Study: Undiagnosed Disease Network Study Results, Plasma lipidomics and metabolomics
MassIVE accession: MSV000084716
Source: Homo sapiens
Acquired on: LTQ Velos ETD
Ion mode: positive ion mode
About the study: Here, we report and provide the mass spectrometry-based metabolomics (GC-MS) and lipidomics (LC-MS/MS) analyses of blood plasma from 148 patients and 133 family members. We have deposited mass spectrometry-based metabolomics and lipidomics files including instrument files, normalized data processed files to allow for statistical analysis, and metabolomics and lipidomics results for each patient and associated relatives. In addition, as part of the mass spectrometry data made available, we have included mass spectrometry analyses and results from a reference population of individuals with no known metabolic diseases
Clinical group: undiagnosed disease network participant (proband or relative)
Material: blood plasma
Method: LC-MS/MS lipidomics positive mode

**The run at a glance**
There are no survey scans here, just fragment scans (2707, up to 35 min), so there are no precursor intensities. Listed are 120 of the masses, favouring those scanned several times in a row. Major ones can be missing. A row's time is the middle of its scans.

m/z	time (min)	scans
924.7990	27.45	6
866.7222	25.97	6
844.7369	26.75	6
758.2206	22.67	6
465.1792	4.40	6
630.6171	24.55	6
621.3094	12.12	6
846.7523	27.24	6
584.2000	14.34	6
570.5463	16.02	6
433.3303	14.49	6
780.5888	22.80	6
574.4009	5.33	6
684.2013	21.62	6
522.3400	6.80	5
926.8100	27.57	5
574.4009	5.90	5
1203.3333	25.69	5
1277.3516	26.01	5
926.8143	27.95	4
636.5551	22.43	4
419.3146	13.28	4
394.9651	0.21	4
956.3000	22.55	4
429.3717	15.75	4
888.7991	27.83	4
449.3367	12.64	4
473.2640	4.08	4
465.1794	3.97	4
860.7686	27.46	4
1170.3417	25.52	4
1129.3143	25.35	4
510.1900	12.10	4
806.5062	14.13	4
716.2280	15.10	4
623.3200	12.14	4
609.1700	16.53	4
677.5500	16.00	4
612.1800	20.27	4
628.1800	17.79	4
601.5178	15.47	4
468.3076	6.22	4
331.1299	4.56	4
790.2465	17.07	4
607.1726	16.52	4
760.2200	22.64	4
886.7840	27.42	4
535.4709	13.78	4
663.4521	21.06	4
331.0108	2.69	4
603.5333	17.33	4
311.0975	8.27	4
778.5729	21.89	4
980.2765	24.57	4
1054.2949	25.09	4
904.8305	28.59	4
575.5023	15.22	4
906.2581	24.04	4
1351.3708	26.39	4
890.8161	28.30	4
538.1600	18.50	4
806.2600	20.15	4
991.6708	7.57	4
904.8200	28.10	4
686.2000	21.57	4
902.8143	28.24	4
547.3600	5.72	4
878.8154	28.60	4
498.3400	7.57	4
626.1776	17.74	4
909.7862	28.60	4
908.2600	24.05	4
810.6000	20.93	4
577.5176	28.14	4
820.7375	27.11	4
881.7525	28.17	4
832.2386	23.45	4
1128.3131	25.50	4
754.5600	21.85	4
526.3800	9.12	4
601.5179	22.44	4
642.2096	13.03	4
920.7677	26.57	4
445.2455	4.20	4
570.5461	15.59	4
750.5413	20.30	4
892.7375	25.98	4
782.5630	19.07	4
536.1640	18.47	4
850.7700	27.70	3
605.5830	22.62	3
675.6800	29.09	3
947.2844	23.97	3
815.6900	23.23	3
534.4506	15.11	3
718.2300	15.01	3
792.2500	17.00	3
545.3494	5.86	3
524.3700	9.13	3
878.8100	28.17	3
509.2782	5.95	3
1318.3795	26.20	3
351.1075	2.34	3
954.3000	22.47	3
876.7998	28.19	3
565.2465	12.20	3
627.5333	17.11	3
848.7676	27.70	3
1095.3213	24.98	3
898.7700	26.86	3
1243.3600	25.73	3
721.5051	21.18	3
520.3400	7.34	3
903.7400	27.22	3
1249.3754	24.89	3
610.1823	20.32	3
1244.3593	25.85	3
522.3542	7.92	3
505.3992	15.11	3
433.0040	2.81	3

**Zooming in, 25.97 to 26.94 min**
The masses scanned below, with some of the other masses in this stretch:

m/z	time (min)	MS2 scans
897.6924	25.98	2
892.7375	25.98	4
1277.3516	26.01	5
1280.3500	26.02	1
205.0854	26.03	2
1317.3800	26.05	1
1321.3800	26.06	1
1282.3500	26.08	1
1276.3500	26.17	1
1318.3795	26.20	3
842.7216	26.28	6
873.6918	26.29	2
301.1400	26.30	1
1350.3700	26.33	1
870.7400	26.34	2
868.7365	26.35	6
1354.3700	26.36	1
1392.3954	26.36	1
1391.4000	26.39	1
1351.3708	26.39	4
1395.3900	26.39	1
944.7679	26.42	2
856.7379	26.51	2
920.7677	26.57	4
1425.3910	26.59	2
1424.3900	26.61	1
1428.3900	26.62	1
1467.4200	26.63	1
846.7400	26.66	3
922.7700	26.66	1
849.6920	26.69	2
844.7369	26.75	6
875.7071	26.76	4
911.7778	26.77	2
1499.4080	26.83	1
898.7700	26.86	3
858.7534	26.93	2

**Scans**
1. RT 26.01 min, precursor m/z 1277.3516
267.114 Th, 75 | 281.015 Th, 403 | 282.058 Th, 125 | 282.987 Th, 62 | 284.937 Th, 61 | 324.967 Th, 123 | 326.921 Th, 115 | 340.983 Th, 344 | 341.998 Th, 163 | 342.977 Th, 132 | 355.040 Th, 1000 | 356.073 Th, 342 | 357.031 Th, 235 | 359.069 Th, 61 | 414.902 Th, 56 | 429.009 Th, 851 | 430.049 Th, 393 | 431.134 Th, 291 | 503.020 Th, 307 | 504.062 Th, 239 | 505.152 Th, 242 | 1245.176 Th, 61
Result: Reads as siloxane background ion. This scan alone may not settle the call.

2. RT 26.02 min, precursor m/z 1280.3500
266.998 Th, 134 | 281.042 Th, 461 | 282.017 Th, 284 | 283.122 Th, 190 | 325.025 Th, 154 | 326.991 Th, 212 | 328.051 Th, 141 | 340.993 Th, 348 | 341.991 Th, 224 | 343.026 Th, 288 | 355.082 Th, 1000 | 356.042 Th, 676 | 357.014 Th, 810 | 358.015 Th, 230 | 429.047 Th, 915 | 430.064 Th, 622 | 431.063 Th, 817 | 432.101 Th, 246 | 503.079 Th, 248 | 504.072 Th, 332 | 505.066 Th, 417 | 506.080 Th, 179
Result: Reads as siloxane background ion. This scan alone may not settle the call.

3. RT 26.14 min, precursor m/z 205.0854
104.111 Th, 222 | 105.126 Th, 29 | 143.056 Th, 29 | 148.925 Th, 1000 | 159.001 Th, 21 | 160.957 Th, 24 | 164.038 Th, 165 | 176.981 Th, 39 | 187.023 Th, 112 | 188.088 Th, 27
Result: Best ion formula, uncertain: C12H13O3+. Some main peaks are unassigned, so the spectrum may be mixed.

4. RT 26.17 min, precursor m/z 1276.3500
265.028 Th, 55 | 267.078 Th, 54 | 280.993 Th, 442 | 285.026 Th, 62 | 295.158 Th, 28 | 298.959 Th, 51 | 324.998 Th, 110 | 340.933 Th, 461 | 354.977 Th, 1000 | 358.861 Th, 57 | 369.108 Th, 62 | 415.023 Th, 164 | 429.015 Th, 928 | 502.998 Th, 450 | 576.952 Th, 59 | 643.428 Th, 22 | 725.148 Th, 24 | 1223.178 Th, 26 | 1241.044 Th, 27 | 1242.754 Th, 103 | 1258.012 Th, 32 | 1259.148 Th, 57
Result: Reads as siloxane background ion. This scan alone may not settle the call.

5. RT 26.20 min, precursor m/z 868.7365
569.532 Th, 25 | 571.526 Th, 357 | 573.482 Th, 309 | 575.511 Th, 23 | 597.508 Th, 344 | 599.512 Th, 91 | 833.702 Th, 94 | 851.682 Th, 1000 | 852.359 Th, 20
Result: Composition C55H98NO6+; not identified further. This scan alone may not settle the call. Some main peaks are unassigned, so the spectrum may be mixed.

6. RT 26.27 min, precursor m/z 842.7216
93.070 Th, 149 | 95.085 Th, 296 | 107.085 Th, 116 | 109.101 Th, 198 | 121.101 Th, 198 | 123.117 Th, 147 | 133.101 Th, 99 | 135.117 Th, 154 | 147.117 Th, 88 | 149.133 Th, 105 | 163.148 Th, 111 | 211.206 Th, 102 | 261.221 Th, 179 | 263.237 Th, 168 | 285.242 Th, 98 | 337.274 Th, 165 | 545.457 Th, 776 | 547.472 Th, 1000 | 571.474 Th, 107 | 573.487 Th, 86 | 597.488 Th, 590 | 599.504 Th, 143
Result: Level 3: TG 50:5 | C53H92O6 | [M+NH4]+.
Annotated peaks: 93.070 C7H9+ | 95.085 C7H11+ | 107.085 C8H11+ | 109.101 C8H13+ | 121.101 C9H13+ | 123.117 C9H15+ | 133.101 C10H13+ | 135.117 C10H15+ | 147.117 C11H15+ | 149.133 C11H17+ | 163.148 C12H19+ | 211.206 C14H27O+ | 261.221 C18H29O+ | 263.237 C18H31O+ | 285.242 C17H33O3+ | 337.274 C21H37O3+ | 545.457 C35H61O4+ | 547.472 C35H63O4+ | 571.474 C37H63O4+ | 573.487 C37H65O4+ | 597.488 C39H65O4+ | 599.504 C39H67O4+

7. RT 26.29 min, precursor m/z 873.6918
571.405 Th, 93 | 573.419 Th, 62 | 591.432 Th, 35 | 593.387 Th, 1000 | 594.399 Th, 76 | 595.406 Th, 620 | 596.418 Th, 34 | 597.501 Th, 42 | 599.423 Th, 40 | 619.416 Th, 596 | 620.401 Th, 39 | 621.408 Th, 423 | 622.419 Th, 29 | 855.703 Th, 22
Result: Composition C55H94NaO6+; not identified further. This scan alone may not settle the call.

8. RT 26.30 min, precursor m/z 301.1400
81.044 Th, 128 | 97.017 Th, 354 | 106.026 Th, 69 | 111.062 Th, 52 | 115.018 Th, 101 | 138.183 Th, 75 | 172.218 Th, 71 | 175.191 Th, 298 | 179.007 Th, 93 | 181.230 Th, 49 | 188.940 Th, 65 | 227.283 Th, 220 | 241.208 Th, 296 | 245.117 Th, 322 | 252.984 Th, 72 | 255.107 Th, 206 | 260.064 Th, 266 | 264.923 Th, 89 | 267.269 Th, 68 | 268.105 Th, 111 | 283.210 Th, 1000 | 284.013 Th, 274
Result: Best ion formula, uncertain: C16H22NaO4+. This scan alone may not settle the call. Some main peaks are unassigned, so the spectrum may be mixed.

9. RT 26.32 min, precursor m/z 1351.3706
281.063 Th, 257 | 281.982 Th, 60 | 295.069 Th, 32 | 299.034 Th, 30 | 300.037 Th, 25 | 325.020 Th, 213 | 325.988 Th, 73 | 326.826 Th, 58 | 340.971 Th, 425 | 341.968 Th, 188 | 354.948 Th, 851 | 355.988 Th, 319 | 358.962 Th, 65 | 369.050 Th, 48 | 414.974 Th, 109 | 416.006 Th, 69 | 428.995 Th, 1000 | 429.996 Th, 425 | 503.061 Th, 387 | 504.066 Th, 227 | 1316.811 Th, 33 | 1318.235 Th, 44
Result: Reads as siloxane background ion. This scan alone may not settle the call.

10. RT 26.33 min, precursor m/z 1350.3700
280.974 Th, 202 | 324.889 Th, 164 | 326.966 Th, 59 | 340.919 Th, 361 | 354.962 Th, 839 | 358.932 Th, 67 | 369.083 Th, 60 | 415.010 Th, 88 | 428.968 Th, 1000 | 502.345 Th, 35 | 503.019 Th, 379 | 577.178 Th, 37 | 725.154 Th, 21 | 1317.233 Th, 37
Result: Reads as siloxane background ion. This scan alone may not settle the call.

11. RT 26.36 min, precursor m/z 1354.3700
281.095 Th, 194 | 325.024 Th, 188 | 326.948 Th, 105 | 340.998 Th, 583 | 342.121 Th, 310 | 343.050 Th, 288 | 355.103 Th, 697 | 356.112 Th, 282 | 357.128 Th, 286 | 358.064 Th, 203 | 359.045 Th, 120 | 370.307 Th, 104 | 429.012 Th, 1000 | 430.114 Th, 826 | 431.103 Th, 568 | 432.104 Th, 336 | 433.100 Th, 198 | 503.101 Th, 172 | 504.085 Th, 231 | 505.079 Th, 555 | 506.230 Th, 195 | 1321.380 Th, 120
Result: Reads as siloxane background ion. This scan alone may not settle the call.

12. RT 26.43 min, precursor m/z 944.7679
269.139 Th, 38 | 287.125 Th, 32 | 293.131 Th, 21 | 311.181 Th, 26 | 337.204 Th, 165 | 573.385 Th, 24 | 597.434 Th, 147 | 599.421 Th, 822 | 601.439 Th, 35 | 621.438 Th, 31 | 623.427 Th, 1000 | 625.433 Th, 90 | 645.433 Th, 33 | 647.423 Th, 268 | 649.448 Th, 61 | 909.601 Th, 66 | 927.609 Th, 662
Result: Best ion formula, uncertain: C61H102NO6+.

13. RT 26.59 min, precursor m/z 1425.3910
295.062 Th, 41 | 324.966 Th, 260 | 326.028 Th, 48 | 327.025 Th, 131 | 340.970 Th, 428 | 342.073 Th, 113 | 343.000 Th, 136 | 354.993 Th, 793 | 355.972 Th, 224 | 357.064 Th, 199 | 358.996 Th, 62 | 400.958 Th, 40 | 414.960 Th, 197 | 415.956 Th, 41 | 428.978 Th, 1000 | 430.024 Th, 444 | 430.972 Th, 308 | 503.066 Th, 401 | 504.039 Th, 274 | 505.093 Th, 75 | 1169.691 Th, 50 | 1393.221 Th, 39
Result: Reads as siloxane background ion. This scan alone may not settle the call.

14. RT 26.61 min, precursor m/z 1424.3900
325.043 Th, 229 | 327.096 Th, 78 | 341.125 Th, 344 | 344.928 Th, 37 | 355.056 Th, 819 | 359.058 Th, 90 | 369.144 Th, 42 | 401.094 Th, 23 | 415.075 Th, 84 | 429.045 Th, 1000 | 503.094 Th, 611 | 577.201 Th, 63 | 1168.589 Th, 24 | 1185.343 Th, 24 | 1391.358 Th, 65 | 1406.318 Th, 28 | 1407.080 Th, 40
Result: Reads as siloxane background ion. This scan alone may not settle the call.

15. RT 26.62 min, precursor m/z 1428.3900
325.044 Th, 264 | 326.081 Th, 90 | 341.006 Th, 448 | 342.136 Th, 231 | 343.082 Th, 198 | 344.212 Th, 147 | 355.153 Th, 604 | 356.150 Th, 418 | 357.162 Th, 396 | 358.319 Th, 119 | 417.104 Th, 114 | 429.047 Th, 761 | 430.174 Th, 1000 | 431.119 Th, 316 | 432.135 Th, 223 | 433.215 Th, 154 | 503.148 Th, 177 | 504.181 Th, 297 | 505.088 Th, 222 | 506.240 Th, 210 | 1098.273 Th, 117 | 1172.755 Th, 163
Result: Reads as siloxane background ion. This scan alone may not settle the call.

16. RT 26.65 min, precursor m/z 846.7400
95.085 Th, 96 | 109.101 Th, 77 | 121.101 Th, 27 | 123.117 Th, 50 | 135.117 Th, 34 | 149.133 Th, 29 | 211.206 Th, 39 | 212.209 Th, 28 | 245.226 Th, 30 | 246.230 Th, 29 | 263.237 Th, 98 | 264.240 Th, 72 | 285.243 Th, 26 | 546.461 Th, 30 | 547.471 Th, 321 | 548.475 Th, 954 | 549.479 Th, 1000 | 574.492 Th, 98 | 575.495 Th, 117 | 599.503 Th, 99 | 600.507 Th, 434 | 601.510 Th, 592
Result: Composition C53H98NO6+; not identified further. The selected precursor is its M+2 isotope peak.

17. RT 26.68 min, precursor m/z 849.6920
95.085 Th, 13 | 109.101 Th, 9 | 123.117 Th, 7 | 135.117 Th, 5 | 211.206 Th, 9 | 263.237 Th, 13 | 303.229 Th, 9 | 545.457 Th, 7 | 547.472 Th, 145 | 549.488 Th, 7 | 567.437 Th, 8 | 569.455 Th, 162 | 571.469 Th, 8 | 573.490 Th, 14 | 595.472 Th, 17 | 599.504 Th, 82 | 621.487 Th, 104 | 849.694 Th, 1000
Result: Best ion formula, uncertain: C53H94NaO6+.
Annotated peaks: 95.085 C7H11+ | 109.101 C8H13+ | 123.117 C9H15+ | 211.206 C14H27O+ | 263.237 C18H31O+ | 303.229 C18H32NaO2+ | 545.457 C35H61O4+ | 547.472 C35H63O4+ | 549.488 C35H65O4+ | 567.437 C35H60NaO4+ | 571.469 C35H64NaO4+ | 595.472 C39H63O4+ | 599.504 C39H67O4+ | 621.487 C39H66NaO4+ | 849.694 C53H94NaO6+ (precursor)

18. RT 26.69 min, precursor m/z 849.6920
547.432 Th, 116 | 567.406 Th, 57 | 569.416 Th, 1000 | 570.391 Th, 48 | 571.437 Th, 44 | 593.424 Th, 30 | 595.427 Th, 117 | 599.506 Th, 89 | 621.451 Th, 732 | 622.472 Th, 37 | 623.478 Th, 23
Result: Best ion formula, uncertain: C53H94NaO6+.
Annotated peaks: 547.432 C32H60NaO5+ | 569.416 C34H58NaO5+ | 571.437 C36H59O5+

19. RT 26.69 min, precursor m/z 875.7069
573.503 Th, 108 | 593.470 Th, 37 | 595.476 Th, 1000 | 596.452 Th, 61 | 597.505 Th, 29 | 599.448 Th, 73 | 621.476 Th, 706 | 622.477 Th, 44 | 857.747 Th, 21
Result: Best ion formula, uncertain: C55H96NaO6+. This scan alone may not settle the call.

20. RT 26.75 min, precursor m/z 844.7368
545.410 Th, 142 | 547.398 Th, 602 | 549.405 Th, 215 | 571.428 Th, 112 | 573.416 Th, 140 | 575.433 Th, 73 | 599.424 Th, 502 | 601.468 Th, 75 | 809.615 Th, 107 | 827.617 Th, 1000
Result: Best ion formula, uncertain: C53H98NO6+. Some main peaks are unassigned, so the spectrum may be mixed.

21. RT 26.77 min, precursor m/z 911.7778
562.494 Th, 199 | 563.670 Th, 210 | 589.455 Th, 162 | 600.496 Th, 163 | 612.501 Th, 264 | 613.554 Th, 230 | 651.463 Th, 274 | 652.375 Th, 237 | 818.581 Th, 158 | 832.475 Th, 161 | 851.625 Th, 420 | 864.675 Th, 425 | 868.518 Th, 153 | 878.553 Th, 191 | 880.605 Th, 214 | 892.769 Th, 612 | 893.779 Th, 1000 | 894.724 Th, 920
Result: Composition C57H103N2O6+; not identified further. Another ion of the same compound would help confirm this.

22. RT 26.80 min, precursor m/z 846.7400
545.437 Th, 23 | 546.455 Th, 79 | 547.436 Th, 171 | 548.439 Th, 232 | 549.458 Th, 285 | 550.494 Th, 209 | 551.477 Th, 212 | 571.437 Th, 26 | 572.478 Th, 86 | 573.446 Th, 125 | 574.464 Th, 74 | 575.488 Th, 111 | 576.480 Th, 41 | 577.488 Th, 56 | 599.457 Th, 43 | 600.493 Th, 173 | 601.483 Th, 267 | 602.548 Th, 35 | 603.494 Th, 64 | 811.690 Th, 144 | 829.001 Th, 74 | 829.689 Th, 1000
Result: Best ion formula, uncertain: C53H98NO6+. The selected precursor is its M+2 isotope peak.

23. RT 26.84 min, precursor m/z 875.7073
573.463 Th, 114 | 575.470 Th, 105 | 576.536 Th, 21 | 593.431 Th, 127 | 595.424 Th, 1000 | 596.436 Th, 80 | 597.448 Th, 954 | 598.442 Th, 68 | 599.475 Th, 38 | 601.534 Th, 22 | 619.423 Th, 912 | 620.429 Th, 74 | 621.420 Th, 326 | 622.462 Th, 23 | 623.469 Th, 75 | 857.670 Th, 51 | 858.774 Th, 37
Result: Composition C55H96NaO6+; not identified further. This scan alone may not settle the call. Some main peaks are unassigned, so the spectrum may be mixed.

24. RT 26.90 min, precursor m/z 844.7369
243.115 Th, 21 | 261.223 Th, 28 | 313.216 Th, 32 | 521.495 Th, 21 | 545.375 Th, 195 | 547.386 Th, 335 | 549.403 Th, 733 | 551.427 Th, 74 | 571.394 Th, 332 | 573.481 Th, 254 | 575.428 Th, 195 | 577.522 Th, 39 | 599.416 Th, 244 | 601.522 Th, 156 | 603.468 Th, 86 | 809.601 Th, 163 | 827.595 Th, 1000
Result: Best ion formula, uncertain: C53H98NO6+. Some main peaks are unassigned, so the spectrum may be mixed.

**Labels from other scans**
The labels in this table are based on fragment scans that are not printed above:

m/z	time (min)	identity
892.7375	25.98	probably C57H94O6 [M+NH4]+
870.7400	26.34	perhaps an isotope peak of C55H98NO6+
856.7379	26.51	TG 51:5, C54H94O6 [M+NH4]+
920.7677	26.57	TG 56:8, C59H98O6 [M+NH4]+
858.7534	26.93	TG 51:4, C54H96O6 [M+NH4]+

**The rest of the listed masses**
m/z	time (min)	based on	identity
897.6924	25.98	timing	probably [M+Na]+ of the molecule that gives 892.7375 (C57H94O6)
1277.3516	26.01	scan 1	probably a siloxane background ion
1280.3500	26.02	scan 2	probably a siloxane background ion
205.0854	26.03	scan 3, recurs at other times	tentatively C12H13O3+ (the spectrum may be mixed) (perhaps background, or a peak's tail)
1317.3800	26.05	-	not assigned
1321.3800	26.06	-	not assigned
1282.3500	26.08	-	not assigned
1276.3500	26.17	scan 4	probably a siloxane background ion
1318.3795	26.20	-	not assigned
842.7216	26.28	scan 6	TG 50:5, C53H92O6 [M+NH4]+
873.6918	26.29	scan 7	probably C55H94NaO6+
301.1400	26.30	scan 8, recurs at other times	tentatively C16H22NaO4+ (the spectrum may be mixed) (perhaps background, or a peak's tail)
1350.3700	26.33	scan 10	probably a siloxane background ion
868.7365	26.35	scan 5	probably C55H98NO6+ (the spectrum may be mixed)
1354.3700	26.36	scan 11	probably a siloxane background ion
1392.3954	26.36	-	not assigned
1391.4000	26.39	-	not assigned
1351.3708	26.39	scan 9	probably a siloxane background ion
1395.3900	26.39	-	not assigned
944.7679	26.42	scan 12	tentatively C61H102NO6+
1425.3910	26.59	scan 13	probably a siloxane background ion
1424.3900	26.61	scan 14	probably a siloxane background ion
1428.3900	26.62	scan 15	probably a siloxane background ion
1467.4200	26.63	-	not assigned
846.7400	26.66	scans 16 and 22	perhaps an isotope peak of C53H98NO6+
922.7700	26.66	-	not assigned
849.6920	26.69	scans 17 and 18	tentatively C53H94NaO6+
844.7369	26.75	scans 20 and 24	tentatively C53H98NO6+ (the spectrum may be mixed)
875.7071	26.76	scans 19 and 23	tentatively C55H96NaO6+
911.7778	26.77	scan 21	probably C57H103N2O6+
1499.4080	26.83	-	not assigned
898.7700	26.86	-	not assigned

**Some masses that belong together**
- At 25.98 min, 2 masses probably come from one molecule, C57H94O6: 892.7375 [M+NH4]+ and 897.6924 [M+Na]+.